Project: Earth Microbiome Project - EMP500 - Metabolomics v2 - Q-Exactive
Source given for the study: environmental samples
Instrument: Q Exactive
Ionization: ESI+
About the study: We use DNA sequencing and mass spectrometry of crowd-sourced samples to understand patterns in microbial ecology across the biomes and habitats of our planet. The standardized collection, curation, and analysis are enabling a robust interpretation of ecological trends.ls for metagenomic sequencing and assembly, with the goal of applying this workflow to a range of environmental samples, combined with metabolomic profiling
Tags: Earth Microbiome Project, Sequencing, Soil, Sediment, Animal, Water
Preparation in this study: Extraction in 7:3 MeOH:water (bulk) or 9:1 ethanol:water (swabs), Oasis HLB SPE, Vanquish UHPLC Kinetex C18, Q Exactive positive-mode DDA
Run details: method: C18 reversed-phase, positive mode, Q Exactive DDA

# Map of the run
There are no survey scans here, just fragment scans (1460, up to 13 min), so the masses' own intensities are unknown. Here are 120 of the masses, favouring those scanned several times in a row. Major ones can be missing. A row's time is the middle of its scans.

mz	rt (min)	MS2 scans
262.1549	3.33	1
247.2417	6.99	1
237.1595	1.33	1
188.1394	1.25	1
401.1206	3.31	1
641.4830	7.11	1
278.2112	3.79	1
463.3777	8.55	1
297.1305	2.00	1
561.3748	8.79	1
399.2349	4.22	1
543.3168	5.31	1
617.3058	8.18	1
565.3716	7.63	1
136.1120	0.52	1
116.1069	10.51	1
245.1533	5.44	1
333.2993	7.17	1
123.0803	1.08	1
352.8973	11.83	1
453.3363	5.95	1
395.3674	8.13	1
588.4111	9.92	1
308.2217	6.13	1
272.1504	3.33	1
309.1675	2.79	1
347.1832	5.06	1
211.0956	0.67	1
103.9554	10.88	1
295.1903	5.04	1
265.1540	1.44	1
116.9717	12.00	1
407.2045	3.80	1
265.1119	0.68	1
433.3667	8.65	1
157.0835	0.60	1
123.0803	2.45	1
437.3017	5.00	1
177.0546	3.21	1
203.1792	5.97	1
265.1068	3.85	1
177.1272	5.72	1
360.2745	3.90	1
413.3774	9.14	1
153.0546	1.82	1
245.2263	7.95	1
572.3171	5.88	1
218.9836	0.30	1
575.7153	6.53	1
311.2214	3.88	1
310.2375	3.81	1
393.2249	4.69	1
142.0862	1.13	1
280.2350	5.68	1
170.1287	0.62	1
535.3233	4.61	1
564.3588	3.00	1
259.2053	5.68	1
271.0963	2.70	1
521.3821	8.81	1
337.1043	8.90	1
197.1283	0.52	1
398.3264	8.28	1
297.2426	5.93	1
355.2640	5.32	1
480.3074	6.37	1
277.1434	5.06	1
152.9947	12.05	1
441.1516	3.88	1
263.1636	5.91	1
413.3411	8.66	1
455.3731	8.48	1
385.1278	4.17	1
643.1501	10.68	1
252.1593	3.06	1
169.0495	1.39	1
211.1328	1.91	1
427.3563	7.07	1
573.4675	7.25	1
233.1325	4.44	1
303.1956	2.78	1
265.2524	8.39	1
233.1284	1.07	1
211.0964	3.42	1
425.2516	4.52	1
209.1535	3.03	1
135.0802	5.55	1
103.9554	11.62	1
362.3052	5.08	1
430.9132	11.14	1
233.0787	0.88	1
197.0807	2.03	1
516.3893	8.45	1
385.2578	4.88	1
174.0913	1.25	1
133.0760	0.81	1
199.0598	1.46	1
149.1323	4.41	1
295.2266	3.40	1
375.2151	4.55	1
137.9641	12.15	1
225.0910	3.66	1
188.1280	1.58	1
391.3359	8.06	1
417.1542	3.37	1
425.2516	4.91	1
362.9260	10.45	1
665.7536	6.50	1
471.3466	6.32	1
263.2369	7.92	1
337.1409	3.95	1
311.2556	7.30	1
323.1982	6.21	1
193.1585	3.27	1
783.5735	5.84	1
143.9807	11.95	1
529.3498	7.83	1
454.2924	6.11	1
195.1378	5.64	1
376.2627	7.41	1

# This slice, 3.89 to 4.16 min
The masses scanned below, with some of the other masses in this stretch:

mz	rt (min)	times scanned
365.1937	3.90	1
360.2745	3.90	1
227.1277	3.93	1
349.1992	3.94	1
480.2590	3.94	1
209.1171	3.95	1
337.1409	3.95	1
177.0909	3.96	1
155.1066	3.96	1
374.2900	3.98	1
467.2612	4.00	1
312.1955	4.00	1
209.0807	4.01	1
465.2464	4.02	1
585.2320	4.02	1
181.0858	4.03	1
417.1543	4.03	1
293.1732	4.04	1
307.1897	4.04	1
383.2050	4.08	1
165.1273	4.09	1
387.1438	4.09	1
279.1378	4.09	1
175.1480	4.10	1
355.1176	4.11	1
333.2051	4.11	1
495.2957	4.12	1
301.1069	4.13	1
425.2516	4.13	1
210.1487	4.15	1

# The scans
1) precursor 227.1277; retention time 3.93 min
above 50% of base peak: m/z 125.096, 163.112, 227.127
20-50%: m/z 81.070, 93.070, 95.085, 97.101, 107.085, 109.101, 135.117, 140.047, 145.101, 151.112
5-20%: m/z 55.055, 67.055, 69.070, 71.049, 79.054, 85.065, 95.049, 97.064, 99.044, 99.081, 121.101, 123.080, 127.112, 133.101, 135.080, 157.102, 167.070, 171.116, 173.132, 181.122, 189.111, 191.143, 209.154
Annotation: Ion C12H19O4+, likely [M+H]+ of C12H18O4; structure open.
Peak formulas, by exact mass:
227.127 = C12H19O4+ (precursor)
189.111 = C9H17O4+ loss of C3H2
181.122 = C11H17O2+ loss of CH2O2
167.070 = C9H11O3+ loss of C3H8O
163.112 = C11H15O+ loss of CH2O2 + H2O
151.112 = C10H15O+ loss of C2H4O3
145.101 = C11H13+
140.047 = C7H8O3+•
135.117 = C10H15+ loss of C2H4O4
135.080 = C9H11O+ loss of C3H8O3
133.101 = C10H13+ loss of C2H6O4
127.112 = C8H15O+
125.096 = C8H13O+
123.080 = C8H11O+
121.101 = C9H13+
109.101 = C8H13+
107.085 = C8H11+
99.081 = C6H11O+
99.044 = C5H7O2+
97.101 = C7H13+
97.064 = C6H9O+
95.085 = C7H11+
95.049 = C6H7O+
93.070 = C7H9+
85.065 = C5H9O+
81.070 = C6H9+
79.054 = C6H7+
71.049 = C4H7O+
69.070 = C5H9+
67.055 = C5H7+
55.055 = C4H7+

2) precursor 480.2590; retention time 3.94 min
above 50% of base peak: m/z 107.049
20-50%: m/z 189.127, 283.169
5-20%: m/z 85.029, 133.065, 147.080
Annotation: [M+NH4]+ of 2-[1,7-bis(4-hydroxyphenyl)heptan-3-yloxy]-6-(hydroxymethyl)oxane-3,4,5-triol (C25H34O8); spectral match. OCC1OC(OC(CCCCc2ccc(O)cc2)CCc2ccc(O)cc2)C(O)C(O)C1O Isomers are not excluded.
Peak formulas, by exact mass:
283.169 = C19H23O2+
189.127 = C13H17O+
147.080 = C10H11O+
133.065 = C9H9O+
107.049 = C7H7O+
85.029 = C4H5O2+

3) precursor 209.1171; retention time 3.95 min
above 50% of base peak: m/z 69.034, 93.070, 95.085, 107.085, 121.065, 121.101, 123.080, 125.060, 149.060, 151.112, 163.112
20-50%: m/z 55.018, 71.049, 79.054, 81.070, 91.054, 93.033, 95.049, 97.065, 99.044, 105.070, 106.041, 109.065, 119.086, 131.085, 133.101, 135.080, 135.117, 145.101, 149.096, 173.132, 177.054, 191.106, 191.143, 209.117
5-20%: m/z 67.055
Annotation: The ion is C12H17O3+.
Peak formulas, by exact mass:
209.117 = C12H17O3+ (precursor)
191.106 = C12H15O2+ loss of H2O
163.112 = C11H15O+ loss of CH2O2
151.112 = C10H15O+ loss of C2H2O2
149.096 = C10H13O+ loss of C2H4O2
149.060 = C9H9O2+ loss of C3H8O
145.101 = C11H13+ loss of CH2O2 + H2O
135.117 = C10H15+ loss of C2H2O3
135.080 = C9H11O+ loss of C3H6O2
133.101 = C10H13+ loss of C2H4O3
131.085 = C10H11+ loss of C2H6O3
125.060 = C7H9O2+ loss of C5H8O
123.080 = C8H11O+ loss of C4H6O2
121.101 = C9H13+ loss of C3H4O3
121.065 = C8H9O+ loss of C4H8O2
119.086 = C9H11+ loss of C3H6O3
109.065 = C7H9O+
107.085 = C8H11+
106.041 = C7H6O+•
105.070 = C8H9+
99.044 = C5H7O2+
97.065 = C6H9O+
95.085 = C7H11+
95.049 = C6H7O+
93.070 = C7H9+
93.033 = C6H5O+
91.054 = C7H7+
81.070 = C6H9+
79.054 = C6H7+
71.049 = C4H7O+
69.034 = C4H5O+
67.055 = C5H7+
55.018 = C3H3O+

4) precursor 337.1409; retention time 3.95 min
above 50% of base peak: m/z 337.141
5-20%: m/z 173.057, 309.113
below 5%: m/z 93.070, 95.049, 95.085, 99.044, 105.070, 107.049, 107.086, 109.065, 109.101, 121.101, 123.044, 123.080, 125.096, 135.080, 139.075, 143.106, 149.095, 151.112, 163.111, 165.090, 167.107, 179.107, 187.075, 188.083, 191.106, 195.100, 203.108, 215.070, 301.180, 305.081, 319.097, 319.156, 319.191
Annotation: Best ion formula, uncertain: C19H22NaO4+.
Peak formulas, by exact mass:
337.141 = C19H22NaO4+ (precursor)
215.070 = C13H11O3+
191.106 = C12H15O2+
188.083 = C12H12O2+•
187.075 = C12H11O2+
179.107 = C11H15O2+
173.057 = C9H10NaO2+
167.107 = C10H15O2+
163.111 = C11H15O+
151.112 = C10H15O+
149.095 = C10H13O+
143.106 = C8H15O2+
139.075 = C8H11O2+
135.080 = C9H11O+
125.096 = C8H13O+
123.080 = C8H11O+
123.044 = C7H7O2+
121.101 = C9H13+
109.101 = C8H13+
109.065 = C7H9O+
107.086 = C8H11+
107.049 = C7H7O+
105.070 = C8H9+
99.044 = C5H7O2+
95.085 = C7H11+
95.049 = C6H7O+
93.070 = C7H9+

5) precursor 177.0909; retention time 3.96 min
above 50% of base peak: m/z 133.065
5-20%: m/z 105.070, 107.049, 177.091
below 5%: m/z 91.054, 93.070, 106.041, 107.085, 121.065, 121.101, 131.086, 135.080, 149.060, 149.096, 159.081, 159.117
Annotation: The ion is C11H13O2+.
Peak formulas, by exact mass:
177.091 = C11H13O2+ (precursor)
133.065 = C9H9O+ loss of C2H4O
107.049 = C7H7O+ loss of C4H6O
105.070 = C8H9+ loss of C3H4O2
91.054 = C7H7+ loss of C4H6O2

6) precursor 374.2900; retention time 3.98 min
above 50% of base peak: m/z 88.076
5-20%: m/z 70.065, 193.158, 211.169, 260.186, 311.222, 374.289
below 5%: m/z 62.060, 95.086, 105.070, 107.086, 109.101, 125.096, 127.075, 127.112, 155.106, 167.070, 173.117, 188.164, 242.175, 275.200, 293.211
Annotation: Best ion formula, uncertain: C20H40NO5+.
Peak formulas, by exact mass:
374.289 = C20H40NO5+ (precursor)
311.222 = C18H31O4+
260.186 = C13H26NO4+
211.169 = C13H23O2+
193.158 = C13H21O+
88.076 = C4H10NO+
70.065 = C4H8N+

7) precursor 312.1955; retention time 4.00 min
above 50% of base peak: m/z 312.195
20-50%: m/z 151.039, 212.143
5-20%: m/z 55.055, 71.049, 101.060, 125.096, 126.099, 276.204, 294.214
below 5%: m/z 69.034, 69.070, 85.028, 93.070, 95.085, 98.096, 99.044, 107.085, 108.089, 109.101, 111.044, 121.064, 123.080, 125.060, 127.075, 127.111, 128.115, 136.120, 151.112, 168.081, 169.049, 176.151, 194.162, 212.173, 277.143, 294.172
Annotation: Best ion formula, uncertain: C20H26NO2+.
Peak formulas, by exact mass:
312.195 = C20H26NO2+ (precursor)
212.143 = C15H18N+
168.081 = C12H10N+
151.112 = C10H15O+
127.111 = C8H15O+
127.075 = C7H11O2+
125.096 = C8H13O+
125.060 = C7H9O2+
123.080 = C8H11O+
121.064 = C8H9O+
111.044 = C6H7O2+
109.101 = C8H13+
107.085 = C8H11+
101.060 = C5H9O2+
99.044 = C5H7O2+
98.096 = C6H12N+
95.085 = C7H11+
93.070 = C7H9+
85.028 = C4H5O2+
71.049 = C4H7O+
69.070 = C5H9+
69.034 = C4H5O+
55.055 = C4H7+

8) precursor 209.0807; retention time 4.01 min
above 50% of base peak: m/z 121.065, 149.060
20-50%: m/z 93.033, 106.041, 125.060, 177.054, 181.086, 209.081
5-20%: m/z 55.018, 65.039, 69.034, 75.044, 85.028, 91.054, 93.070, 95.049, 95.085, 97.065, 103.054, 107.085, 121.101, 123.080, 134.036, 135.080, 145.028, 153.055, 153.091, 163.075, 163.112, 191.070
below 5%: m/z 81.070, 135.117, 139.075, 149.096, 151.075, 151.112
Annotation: The ion is C11H13O4+.
Peak formulas, by exact mass:
209.081 = C11H13O4+ (precursor)
191.070 = C11H11O3+ loss of H2O
181.086 = C10H13O3+ loss of CO
177.054 = C10H9O3+ loss of CH4O
163.075 = C10H11O2+ loss of CH2O2
153.091 = C9H13O2+ loss of C2O2
153.055 = C8H9O3+ loss of C3H4O
151.075 = C9H11O2+ loss of C2H2O2
149.060 = C9H9O2+ loss of C2H4O2
145.028 = C9H5O2+
139.075 = C8H11O2+ loss of C3H2O2
135.080 = C9H11O+ loss of C2H2O3
125.060 = C7H9O2+ loss of C4H4O2
123.080 = C8H11O+ loss of C3H2O3
121.101 = C9H13+ loss of C2O4
121.065 = C8H9O+ loss of C3H4O3
107.085 = C8H11+
106.041 = C7H6O+•
103.054 = C8H7+
97.065 = C6H9O+
95.085 = C7H11+
95.049 = C6H7O+
93.070 = C7H9+
93.033 = C6H5O+
91.054 = C7H7+
85.028 = C4H5O2+
81.070 = C6H9+
75.044 = C3H7O2+
69.034 = C4H5O+
65.039 = C5H5+
55.018 = C3H3O+

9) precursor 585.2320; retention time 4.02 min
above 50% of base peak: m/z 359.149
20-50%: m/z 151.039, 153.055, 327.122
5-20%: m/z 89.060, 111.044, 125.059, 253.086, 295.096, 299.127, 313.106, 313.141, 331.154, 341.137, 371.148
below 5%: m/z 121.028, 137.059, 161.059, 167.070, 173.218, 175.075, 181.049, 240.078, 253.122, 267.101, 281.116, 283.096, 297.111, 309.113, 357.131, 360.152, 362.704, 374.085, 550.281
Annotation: Ion C31H37O11+, likely [M+H]+ of C31H36O11; structure open.
Peak formulas, by exact mass:
371.148 = C21H23O6+
359.149 = C20H23O6+
331.154 = C19H23O5+
327.122 = C19H19O5+
313.106 = C18H17O5+
309.113 = C19H17O4+
299.127 = C18H19O4+
295.096 = C18H15O4+
283.096 = C17H15O4+
253.122 = C17H17O2+
253.086 = C16H13O3+
153.055 = C8H9O3+
151.039 = C8H7O3+
125.059 = C7H9O2+
121.028 = C7H5O2+
111.044 = C6H7O2+
89.060 = C4H9O2+
Possible structures for C31H36O11 [M+H]+ (probability):
COc1cc(C(=O)C(CO)Oc2c(OC)cc(C3Oc4c(OC)cc(CCCO)cc4C3CO)cc2OC)ccc1O (in silico) 17%
COC1=CC2(C=C(OC)C1=O)C(CO)C(c1ccc(O)c(OC)c1)OC2C(CO)Oc1ccc(C=CCO)cc1OC 3%
something else 80%

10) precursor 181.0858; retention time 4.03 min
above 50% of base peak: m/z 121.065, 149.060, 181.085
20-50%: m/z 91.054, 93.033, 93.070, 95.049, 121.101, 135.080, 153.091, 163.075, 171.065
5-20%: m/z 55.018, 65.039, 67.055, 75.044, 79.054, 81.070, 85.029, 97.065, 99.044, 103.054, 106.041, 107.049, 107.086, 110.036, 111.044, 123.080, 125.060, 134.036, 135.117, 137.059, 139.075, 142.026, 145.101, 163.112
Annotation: The ion is C10H13O3+.
Peak formulas, by exact mass:
181.085 = C10H13O3+ (precursor)
163.075 = C10H11O2+ loss of H2O
153.091 = C9H13O2+ loss of CO
149.060 = C9H9O2+ loss of CH4O
139.075 = C8H11O2+ loss of C2H2O
137.059 = C8H9O2+ loss of C2H4O
135.080 = C9H11O+ loss of CH2O2
125.060 = C7H9O2+ loss of C3H4O
123.080 = C8H11O+ loss of C2H2O2
121.065 = C8H9O+ loss of C2H4O2
111.044 = C6H7O2+ loss of C4H6O
110.036 = C6H6O2+•
107.086 = C8H11+ loss of C2H2O3
107.049 = C7H7O+ loss of C3H6O2
106.041 = C7H6O+•
103.054 = C8H7+ loss of C2H6O3
99.044 = C5H7O2+ loss of C5H6O
97.065 = C6H9O+ loss of C4H4O2
95.049 = C6H7O+ loss of C4H6O2
93.070 = C7H9+ loss of C3H4O3
93.033 = C6H5O+ loss of C4H8O2
91.054 = C7H7+ loss of C3H6O3
85.029 = C4H5O2+ loss of C6H8O
81.070 = C6H9+
79.054 = C6H7+
75.044 = C3H7O2+
67.055 = C5H7+
65.039 = C5H5+
55.018 = C3H3O+

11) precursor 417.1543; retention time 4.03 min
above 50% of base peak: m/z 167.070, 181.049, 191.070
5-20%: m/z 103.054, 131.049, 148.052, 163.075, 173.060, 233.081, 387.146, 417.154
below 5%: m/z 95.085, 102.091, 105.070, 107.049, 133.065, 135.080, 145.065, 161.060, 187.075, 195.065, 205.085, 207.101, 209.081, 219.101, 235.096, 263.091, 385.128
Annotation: The ion is C22H25O8+.
Peak formulas, by exact mass:
417.154 = C22H25O8+ (precursor)
235.096 = C13H15O4+
233.081 = C13H13O4+
191.070 = C11H11O3+
181.049 = C9H9O4+
173.060 = C11H9O2+
167.070 = C9H11O3+
163.075 = C10H11O2+
131.049 = C9H7O+
107.049 = C7H7O+
103.054 = C8H7+

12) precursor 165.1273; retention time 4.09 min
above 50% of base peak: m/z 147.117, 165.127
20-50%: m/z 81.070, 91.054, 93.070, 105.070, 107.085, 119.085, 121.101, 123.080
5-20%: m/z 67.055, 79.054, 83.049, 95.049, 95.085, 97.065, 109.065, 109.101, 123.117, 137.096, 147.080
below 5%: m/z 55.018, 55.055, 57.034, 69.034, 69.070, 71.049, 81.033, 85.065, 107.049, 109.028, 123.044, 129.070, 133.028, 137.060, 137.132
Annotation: The ion is C11H17O+.
Peak formulas, by exact mass:
165.127 = C11H17O+ (precursor)
147.117 = C11H15+ loss of H2O
137.096 = C9H13O+ loss of C2H4
123.117 = C9H15+ loss of C2H2O
123.080 = C8H11O+ loss of C3H6
121.101 = C9H13+ loss of C2H4O
119.085 = C9H11+ loss of C2H6O
109.101 = C8H13+ loss of C3H4O
109.065 = C7H9O+ loss of C4H8
107.085 = C8H11+ loss of C3H6O
107.049 = C7H7O+ loss of C4H10
105.070 = C8H9+ loss of C3H8O
97.065 = C6H9O+ loss of C5H8
95.085 = C7H11+ loss of C4H6O
95.049 = C6H7O+ loss of C5H10
93.070 = C7H9+ loss of C4H8O
91.054 = C7H7+ loss of C4H10O
85.065 = C5H9O+ loss of C6H8
83.049 = C5H7O+ loss of C6H10
81.070 = C6H9+ loss of C5H8O
79.054 = C6H7+ loss of C5H10O
71.049 = C4H7O+ loss of C7H10
69.070 = C5H9+ loss of C6H8O
69.034 = C4H5O+ loss of C7H12
67.055 = C5H7+ loss of C6H10O
57.034 = C3H5O+
55.055 = C4H7+
55.018 = C3H3O+

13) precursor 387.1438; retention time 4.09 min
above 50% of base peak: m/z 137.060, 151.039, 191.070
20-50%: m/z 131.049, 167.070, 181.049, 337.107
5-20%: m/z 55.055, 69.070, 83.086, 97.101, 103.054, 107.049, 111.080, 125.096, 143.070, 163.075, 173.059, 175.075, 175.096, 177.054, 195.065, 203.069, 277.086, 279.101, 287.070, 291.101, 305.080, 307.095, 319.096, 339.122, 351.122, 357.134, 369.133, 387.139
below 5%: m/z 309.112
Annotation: The ion is C21H23O7+.
Peak formulas, by exact mass:
369.133 = C21H21O6+ loss of H2O
357.134 = C20H21O6+ loss of CH2O
351.122 = C21H19O5+ loss of 2 H2O
339.122 = C20H19O5+ loss of CH4O2
337.107 = C20H17O5+
319.096 = C20H15O4+
309.112 = C19H17O4+ loss of C2H6O3
291.101 = C19H15O3+
287.070 = C19H11O3+
279.101 = C18H15O3+
277.086 = C18H13O3+
203.069 = C12H11O3+
195.065 = C10H11O4+
191.070 = C11H11O3+
181.049 = C9H9O4+
177.054 = C10H9O3+
175.096 = C8H15O4+
175.075 = C11H11O2+
173.059 = C11H9O2+
167.070 = C9H11O3+
163.075 = C10H11O2+
151.039 = C8H7O3+
143.070 = C7H11O3+
137.060 = C8H9O2+
131.049 = C9H7O+
125.096 = C8H13O+
111.080 = C7H11O+
107.049 = C7H7O+
103.054 = C8H7+
97.101 = C7H13+
83.086 = C6H11+
69.070 = C5H9+
55.055 = C4H7+

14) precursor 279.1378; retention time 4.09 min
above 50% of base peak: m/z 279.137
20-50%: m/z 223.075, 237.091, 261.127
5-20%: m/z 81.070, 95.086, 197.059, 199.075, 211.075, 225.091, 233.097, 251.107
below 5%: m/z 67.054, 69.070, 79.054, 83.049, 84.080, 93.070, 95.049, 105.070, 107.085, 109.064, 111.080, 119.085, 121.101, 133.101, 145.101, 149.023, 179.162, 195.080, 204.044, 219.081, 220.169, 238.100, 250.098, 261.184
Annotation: The ion is C19H19O2+.
Peak formulas, by exact mass:
279.137 = C19H19O2+ (precursor)
261.127 = C19H17O+ loss of H2O
251.107 = C17H15O2+ loss of C2H4
238.100 = C16H14O2+•
237.091 = C16H13O2+ loss of C3H6
233.097 = C17H13O+ loss of C2H6O
225.091 = C15H13O2+ loss of C4H6
223.075 = C15H11O2+ loss of C4H8
219.081 = C16H11O+ loss of C3H8O
211.075 = C14H11O2+ loss of C5H8
199.075 = C13H11O2+ loss of C6H8
197.059 = C13H9O2+ loss of C6H10
195.080 = C14H11O+ loss of C5H8O
145.101 = C11H13+
133.101 = C10H13+
121.101 = C9H13+
119.085 = C9H11+
111.080 = C7H11O+
109.064 = C7H9O+
107.085 = C8H11+
105.070 = C8H9+
95.086 = C7H11+
95.049 = C6H7O+
93.070 = C7H9+
83.049 = C5H7O+
81.070 = C6H9+
79.054 = C6H7+
69.070 = C5H9+
67.054 = C5H7+

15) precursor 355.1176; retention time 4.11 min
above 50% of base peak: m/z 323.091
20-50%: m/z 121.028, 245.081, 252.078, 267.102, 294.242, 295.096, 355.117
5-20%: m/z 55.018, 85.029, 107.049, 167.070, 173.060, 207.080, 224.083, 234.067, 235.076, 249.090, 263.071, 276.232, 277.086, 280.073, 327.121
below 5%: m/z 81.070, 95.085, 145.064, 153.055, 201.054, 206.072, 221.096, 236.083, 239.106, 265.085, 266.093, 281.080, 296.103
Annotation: Ion C20H19O6+, likely [M+H]+ of C20H18O6; structure open.
Peak formulas, by exact mass:
355.117 = C20H19O6+ (precursor)
323.091 = C19H15O5+ loss of CH4O
295.096 = C18H15O4+ loss of C2H4O2
280.073 = C17H12O4+•
277.086 = C18H13O3+ loss of C2H6O3
267.102 = C17H15O3+ loss of C3H4O3
263.071 = C17H11O3+ loss of C3H8O3
252.078 = C16H12O3+•
249.090 = C17H13O2+
245.081 = C14H13O4+
235.076 = C16H11O2+
221.096 = C16H13O+
207.080 = C15H11O+
201.054 = C12H9O3+
173.060 = C11H9O2+
167.070 = C9H11O3+
145.064 = C10H9O+
121.028 = C7H5O2+
107.049 = C7H7O+
85.029 = C4H5O2+
81.070 = C6H9+
55.018 = C3H3O+
Possible structures for C20H18O6 [M+H]+ (probability):
COC1=C(c2ccc(O)cc2)C2(CO2)C(OC)(c2ccc(O)cc2)C1=O 7%
3-Hydroxyterphenyllin, COc1cc(-c2ccc(O)cc2)c(OC)c(O)c1-c1ccc(O)c(O)c1 3%
something else 90%

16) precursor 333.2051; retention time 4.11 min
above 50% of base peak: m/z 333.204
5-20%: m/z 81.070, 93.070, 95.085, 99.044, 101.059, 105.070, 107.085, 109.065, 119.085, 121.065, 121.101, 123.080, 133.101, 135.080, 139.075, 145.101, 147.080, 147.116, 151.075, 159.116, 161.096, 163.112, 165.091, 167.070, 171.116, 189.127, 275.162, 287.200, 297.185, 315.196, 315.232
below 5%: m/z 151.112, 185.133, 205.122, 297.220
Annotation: The ion is C20H29O4+.
Peak formulas, by exact mass:
333.204 = C20H29O4+ (precursor)
315.196 = C20H27O3+ loss of H2O
297.185 = C20H25O2+ loss of 2 H2O
287.200 = C19H27O2+ loss of CH2O2
205.122 = C13H17O2+
189.127 = C13H17O+
185.133 = C14H17+
171.116 = C13H15+
167.070 = C9H11O3+
165.091 = C10H13O2+
163.112 = C11H15O+
161.096 = C11H13O+
159.116 = C12H15+
151.112 = C10H15O+
151.075 = C9H11O2+
147.116 = C11H15+
147.080 = C10H11O+
145.101 = C11H13+
139.075 = C8H11O2+
135.080 = C9H11O+
133.101 = C10H13+
123.080 = C8H11O+
121.101 = C9H13+
121.065 = C8H9O+
119.085 = C9H11+
109.065 = C7H9O+
107.085 = C8H11+
105.070 = C8H9+
101.059 = C5H9O2+
99.044 = C5H7O2+
95.085 = C7H11+
93.070 = C7H9+
81.070 = C6H9+

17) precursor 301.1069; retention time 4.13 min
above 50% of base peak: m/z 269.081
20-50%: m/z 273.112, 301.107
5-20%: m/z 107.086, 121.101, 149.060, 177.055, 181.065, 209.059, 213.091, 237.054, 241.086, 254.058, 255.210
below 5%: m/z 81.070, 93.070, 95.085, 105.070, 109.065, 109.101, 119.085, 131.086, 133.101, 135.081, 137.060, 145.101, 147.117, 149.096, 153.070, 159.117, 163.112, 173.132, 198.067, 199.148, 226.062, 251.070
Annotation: The ion is C17H17O5+.
Peak formulas, by exact mass:
301.107 = C17H17O5+ (precursor)
273.112 = C16H17O4+ loss of CO
269.081 = C16H13O4+ loss of CH4O
241.086 = C15H13O3+ loss of C2H4O2
237.054 = C15H9O3+
213.091 = C14H13O2+ loss of C3H4O3
209.059 = C14H9O2+ loss of C3H8O3
181.065 = C13H9O+
177.055 = C10H9O3+
149.060 = C9H9O2+
121.101 = C9H13+
107.086 = C8H11+
95.085 = C7H11+

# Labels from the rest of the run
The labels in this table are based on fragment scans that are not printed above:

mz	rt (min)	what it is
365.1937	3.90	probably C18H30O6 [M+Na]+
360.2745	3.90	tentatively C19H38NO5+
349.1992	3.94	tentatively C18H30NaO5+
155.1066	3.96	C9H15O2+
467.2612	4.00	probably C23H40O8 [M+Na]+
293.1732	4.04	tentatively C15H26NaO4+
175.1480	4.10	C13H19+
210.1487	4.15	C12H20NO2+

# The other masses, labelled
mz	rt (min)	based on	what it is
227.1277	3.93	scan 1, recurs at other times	probably C12H18O4 [M+H]+ (perhaps background, or a peak's tail)
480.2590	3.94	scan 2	putatively 2-[1,7-bis(4-hydroxyphenyl)heptan-3-yloxy]-6-(hydroxymethyl)oxane-3,4,5-triol or an isomer, C25H34O8 [M+NH4]+
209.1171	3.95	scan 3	C12H17O3+
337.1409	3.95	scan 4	tentatively C19H22NaO4+
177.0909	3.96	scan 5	C11H13O2+
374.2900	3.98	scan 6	tentatively C20H40NO5+
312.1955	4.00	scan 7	tentatively C20H26NO2+
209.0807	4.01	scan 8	C11H13O4+
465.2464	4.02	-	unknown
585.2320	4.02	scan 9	probably C31H36O11 [M+H]+
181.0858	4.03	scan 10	C10H13O3+
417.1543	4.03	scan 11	C22H25O8+
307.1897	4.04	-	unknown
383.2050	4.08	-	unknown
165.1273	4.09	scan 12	C11H17O+
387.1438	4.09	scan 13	C21H23O7+
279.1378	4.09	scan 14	C19H19O2+
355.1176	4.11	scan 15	probably C20H18O6 [M+H]+
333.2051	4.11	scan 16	C20H29O4+
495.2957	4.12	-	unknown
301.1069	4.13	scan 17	C17H17O5+
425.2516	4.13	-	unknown